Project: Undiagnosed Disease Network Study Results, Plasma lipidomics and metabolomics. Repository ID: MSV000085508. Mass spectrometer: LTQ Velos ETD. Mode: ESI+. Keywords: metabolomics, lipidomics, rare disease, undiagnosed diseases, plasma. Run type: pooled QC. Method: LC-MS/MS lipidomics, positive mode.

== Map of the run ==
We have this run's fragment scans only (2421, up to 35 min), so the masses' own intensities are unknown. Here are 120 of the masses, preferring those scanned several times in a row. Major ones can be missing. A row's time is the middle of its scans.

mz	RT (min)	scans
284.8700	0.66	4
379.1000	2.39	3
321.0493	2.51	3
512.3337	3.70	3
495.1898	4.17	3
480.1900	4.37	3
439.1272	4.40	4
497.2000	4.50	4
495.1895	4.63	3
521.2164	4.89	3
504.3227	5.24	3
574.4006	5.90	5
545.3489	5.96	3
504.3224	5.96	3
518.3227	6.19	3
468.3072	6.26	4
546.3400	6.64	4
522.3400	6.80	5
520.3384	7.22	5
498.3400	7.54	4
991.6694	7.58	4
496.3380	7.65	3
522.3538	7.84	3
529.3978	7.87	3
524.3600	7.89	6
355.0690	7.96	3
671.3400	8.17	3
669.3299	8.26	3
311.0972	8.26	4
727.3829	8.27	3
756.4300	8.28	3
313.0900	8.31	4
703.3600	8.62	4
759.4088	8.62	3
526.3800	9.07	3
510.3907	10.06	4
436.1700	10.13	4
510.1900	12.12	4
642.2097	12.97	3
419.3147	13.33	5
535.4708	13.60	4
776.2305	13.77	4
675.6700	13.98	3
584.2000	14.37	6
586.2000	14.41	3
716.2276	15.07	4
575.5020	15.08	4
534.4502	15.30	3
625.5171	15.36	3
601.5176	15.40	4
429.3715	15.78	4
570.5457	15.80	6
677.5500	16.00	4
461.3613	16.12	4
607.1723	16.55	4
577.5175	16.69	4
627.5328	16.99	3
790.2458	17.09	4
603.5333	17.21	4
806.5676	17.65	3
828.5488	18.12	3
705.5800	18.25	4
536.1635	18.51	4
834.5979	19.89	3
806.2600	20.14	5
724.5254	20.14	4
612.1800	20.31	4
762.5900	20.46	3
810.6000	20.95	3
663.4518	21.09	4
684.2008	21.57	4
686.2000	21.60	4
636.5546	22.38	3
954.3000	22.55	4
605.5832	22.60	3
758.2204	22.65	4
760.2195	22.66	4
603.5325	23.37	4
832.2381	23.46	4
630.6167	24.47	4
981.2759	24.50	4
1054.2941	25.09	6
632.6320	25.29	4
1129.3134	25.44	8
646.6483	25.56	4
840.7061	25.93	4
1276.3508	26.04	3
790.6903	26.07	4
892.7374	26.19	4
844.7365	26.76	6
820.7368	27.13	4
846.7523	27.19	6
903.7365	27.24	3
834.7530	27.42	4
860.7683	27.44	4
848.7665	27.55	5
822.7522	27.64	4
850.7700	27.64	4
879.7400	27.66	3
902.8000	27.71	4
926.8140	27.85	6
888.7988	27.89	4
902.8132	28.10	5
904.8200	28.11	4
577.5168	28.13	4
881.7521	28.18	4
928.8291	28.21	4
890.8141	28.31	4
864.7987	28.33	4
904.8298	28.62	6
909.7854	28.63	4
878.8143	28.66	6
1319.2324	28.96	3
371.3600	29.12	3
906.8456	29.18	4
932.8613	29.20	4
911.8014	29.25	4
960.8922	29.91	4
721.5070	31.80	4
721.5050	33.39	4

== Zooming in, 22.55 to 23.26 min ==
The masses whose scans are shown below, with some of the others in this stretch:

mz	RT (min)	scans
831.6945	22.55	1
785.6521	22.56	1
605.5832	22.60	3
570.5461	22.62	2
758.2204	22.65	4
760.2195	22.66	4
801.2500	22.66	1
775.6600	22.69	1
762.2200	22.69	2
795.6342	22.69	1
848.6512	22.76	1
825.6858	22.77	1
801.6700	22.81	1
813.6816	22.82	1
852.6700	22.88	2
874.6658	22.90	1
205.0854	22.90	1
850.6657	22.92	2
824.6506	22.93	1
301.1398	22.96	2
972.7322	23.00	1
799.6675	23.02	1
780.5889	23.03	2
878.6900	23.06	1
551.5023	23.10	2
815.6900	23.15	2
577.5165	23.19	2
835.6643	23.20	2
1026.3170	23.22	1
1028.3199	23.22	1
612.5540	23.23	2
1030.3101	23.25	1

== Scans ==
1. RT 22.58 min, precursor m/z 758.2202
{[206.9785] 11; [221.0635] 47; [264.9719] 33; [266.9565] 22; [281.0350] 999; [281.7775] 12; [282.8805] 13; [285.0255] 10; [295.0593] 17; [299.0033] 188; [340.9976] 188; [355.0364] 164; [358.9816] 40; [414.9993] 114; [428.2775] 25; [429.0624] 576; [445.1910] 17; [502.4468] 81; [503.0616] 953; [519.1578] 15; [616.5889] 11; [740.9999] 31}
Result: Likely siloxane background ion. A better scan would help confirm this. (p = 0.93)

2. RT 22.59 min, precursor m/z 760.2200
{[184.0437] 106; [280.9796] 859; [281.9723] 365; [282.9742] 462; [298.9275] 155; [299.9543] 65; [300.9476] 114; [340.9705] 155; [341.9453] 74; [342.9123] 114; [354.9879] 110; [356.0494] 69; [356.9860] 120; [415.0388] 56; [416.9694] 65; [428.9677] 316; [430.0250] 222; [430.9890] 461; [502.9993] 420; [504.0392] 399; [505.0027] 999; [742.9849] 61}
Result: Likely siloxane background ion. A better scan would help confirm this. (p = 0.93)

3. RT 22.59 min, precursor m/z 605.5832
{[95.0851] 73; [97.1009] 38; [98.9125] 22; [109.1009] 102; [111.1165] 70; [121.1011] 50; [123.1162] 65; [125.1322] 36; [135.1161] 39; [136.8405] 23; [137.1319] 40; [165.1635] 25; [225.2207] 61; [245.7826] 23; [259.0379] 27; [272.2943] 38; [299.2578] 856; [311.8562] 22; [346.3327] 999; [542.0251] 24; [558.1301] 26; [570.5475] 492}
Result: Mass differences fit H2O + NH3 to 570.5475. Low-mass fragments fit 123.1162 C9H15+, 121.1011 C9H13+, 111.1165 C8H15+, 109.1009 C8H13+, 95.0851 C7H11+. Formula: undetermined. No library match.

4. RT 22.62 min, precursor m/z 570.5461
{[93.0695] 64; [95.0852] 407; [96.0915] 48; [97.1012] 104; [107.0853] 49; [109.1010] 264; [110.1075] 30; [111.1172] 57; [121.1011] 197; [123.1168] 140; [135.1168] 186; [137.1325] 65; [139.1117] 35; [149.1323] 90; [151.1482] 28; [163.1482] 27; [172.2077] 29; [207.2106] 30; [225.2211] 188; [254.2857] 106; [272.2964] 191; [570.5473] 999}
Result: Low-mass fragments fit 163.1482 C12H19+, 151.1482 C11H19+, 149.1323 C11H17+, 139.1117 C9H15O+, 137.1325 C10H17+, 135.1168 C10H15+, 123.1168 C9H15+, 121.1011 C9H13+, 111.1172 C8H15+, 109.1010 C8H13+, 107.0853 C8H11+, 97.1012 C7H13+, 95.0852 C7H11+, 93.0695 C7H9+. Tentative formulas, best first: C35H72NO4+, score 0.33. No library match.

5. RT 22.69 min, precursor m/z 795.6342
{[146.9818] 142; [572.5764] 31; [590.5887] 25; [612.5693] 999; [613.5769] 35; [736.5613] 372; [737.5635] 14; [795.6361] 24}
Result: Likely formula C44H89N2O6P ([M+Na]+, ion C44H89N2NaO6P+). (p = 0.78). Class: Sphingolipids.
Assigned peaks:
  795.6361 C44H89N2NaO6P+ (precursor)
  736.5613 C41H80NNaO6P+
  146.9818 C2H5NaO4P+

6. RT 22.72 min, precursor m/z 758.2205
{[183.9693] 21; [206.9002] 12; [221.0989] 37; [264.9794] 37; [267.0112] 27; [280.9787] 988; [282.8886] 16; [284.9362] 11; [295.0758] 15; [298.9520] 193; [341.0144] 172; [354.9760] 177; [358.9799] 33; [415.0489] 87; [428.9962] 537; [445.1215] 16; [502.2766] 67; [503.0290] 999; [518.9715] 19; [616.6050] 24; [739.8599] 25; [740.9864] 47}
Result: Likely siloxane background ion. A better scan would help confirm this. (p = 0.93)

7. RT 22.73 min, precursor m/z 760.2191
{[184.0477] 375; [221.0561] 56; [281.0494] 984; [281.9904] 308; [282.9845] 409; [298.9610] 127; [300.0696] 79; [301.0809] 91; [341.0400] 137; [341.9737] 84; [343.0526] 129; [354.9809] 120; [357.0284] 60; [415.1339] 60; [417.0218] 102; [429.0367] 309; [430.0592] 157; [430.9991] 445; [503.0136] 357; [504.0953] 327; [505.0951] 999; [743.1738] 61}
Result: Likely siloxane background ion. A better scan would help confirm this. (p = 0.93)

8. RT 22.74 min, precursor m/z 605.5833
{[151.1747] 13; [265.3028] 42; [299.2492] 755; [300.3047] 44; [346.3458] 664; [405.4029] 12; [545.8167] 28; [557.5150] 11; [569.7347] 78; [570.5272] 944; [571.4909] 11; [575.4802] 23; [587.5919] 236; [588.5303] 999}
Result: Likely inorganic or metal-containing ion. A better scan would help confirm this. (p = 0.78)

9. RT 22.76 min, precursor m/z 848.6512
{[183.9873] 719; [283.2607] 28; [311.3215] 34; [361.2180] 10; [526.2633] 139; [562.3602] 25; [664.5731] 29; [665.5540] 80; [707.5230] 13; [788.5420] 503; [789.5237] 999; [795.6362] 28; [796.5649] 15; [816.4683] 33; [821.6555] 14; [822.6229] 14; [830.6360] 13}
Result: Ion formula probably C50H91NO7P+. A better scan would help confirm this. Much of the strong signal is not assigned to this ion.

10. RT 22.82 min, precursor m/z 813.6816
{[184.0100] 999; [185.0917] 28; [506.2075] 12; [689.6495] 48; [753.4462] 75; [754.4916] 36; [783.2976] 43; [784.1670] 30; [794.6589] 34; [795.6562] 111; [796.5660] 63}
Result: Ion formula probably C47H94N2O6P+. A better scan would help confirm this.

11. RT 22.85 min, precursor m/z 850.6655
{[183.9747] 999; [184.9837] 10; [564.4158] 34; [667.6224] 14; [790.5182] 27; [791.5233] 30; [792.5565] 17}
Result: Ion formula probably C50H93NO7P+. A better scan would help confirm this. Much of the strong signal is not assigned to this ion.

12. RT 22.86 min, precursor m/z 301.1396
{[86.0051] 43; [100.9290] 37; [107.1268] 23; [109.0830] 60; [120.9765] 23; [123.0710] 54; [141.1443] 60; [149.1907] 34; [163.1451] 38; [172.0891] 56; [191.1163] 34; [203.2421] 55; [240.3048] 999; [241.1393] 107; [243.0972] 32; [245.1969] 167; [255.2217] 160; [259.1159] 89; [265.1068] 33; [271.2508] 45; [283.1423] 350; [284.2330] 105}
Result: Ion formula probably C16H22NaO4+. Another ion of the same compound would help confirm this.

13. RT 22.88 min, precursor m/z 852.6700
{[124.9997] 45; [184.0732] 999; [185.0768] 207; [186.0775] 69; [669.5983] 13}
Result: A weak lead: PC O-42:5, C50H92NO7P, [M+H]+. The selected precursor is its M+2 isotope peak. (p = 0.53)

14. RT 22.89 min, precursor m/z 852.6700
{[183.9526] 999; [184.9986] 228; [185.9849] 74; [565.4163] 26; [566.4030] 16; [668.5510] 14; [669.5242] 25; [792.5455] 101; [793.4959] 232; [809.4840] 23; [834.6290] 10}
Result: Ion formula probably C50H93NO7P+. The selected precursor is its M+2 isotope peak.

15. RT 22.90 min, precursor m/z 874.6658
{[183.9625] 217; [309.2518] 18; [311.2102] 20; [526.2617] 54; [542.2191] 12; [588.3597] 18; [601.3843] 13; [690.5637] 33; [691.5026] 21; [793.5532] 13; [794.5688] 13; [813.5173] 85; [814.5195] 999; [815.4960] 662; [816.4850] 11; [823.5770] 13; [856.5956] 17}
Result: Ion formula probably C52H93NO7P+. A better scan would help confirm this. Much of the strong signal is not assigned to this ion.

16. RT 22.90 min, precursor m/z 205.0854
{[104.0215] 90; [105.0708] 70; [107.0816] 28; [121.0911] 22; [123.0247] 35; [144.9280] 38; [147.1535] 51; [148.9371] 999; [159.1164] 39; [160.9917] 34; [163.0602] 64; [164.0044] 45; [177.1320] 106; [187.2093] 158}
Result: Ion formula probably C12H13O3+. A better scan would help confirm this. Much of the strong signal is not assigned to this ion.

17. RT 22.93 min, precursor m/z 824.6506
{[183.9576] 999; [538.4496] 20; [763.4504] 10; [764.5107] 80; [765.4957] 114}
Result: Ion formula probably C48H91NO7P+. A better scan would help confirm this. Much of the strong signal is not assigned to this ion.

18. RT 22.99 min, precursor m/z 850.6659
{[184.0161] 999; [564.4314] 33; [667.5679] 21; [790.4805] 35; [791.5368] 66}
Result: Likely formula C50H92NO7P ([M+H]+, ion C50H93NO7P+). A better scan would help confirm this. (p = 0.83).
Assigned peaks:
  184.0161 C7H7NO3P+

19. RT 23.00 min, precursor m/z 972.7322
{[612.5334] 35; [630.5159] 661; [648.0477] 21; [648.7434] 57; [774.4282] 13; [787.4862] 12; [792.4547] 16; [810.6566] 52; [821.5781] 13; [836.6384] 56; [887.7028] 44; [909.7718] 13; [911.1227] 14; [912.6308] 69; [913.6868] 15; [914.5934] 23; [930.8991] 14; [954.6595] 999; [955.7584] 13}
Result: Ion formula probably C54H102NO13+. A better scan would help confirm this. Much of the strong signal is not assigned to this ion.

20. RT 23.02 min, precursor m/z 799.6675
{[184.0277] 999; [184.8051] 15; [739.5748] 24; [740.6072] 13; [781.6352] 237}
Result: Likely formula C46H91N2O6P ([M+H]+, ion C46H92N2O6P+). A better scan would help confirm this. (p = 0.72).
Assigned peaks:
  781.6352 C46H88NO6P+•
  184.0277 C8H9O3P+•

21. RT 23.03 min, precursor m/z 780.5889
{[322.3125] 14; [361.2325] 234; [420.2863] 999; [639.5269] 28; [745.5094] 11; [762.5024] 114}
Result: A weak lead: PE 40:3, C45H84NO8P, [M+H-H2O]+. A better scan would help confirm this. (p = 0.67).
Assigned peaks:
  420.2863 C21H43NO5P+

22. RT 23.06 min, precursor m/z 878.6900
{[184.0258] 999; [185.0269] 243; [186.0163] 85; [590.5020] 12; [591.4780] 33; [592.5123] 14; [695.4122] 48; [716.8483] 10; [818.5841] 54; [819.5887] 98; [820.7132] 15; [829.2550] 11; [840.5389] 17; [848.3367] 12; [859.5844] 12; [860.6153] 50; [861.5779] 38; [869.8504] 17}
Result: Ion formula probably C52H95NO7P+. The selected precursor is its M+2 isotope peak.

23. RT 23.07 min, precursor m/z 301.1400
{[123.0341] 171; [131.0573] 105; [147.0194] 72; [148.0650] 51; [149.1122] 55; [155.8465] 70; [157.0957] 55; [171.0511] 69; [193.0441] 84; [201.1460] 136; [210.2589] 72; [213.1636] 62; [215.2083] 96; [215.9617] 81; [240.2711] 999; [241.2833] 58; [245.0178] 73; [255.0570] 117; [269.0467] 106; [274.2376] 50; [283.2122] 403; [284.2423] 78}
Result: Ion formula C16H22NaO4+; adduct and structure open. Another ion of the same compound would help confirm this.

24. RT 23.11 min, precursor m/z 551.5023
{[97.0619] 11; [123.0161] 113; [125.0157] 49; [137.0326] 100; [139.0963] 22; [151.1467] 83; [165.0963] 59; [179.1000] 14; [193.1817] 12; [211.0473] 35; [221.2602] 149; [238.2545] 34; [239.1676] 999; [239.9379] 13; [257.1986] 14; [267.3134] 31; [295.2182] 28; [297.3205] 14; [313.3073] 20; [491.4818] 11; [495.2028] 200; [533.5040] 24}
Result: Ion formula C35H67O4+; adduct and structure open. A better scan would help confirm this. Much of the strong signal is not assigned to this ion.

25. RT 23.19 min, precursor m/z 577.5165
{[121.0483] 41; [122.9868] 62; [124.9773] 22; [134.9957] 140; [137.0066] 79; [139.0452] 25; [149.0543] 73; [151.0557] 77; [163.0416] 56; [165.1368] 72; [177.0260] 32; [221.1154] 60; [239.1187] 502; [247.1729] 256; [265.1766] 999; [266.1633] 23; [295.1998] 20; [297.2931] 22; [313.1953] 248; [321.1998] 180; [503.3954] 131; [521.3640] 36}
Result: Ion formula C37H69O4+; adduct and structure open. A better scan would help confirm this. Much of the strong signal is not assigned to this ion.

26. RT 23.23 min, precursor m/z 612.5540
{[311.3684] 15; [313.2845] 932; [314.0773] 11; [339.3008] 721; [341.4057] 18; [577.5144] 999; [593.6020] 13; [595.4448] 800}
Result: Ion formula probably C37H74NO5+.

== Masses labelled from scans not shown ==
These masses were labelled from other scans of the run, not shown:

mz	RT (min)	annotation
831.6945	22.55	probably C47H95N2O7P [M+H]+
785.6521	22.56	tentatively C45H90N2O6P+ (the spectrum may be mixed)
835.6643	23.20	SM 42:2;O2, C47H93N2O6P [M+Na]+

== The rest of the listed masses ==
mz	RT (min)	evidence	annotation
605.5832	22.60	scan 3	unknown
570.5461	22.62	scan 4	unknown
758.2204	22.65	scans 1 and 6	probably a siloxane background ion
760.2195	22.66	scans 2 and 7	probably a siloxane background ion
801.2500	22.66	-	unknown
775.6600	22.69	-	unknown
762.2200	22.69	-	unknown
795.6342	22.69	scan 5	probably C44H89N2O6P [M+Na]+
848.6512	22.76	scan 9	tentatively C50H91NO7P+ (the spectrum may be mixed)
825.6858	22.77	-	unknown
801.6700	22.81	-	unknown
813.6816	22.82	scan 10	tentatively C47H94N2O6P+
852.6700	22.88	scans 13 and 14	perhaps an isotope peak of C50H93NO7P+
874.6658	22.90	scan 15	tentatively C52H93NO7P+ (the spectrum may be mixed)
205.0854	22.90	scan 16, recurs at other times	tentatively C12H13O3+ (the spectrum may be mixed) (perhaps background, or a peak's tail)
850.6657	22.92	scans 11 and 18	probably C50H92NO7P [M+H]+
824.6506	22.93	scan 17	tentatively C48H91NO7P+ (the spectrum may be mixed)
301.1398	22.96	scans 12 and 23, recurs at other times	tentatively C16H22NaO4+ (perhaps background, or a peak's tail)
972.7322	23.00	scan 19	tentatively C54H102NO13+ (the spectrum may be mixed)
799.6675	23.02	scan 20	probably C46H91N2O6P [M+H]+
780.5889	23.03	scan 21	tentatively PE 40:3, C45H84NO8P [M+H-H2O]+
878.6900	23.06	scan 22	perhaps an isotope peak of C52H95NO7P+
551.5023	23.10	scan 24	probably C35H67O4+ (the spectrum may be mixed)
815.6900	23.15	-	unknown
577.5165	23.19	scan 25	probably C37H69O4+ (the spectrum may be mixed)
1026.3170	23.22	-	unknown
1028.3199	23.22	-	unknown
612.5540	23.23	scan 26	tentatively C37H74NO5+
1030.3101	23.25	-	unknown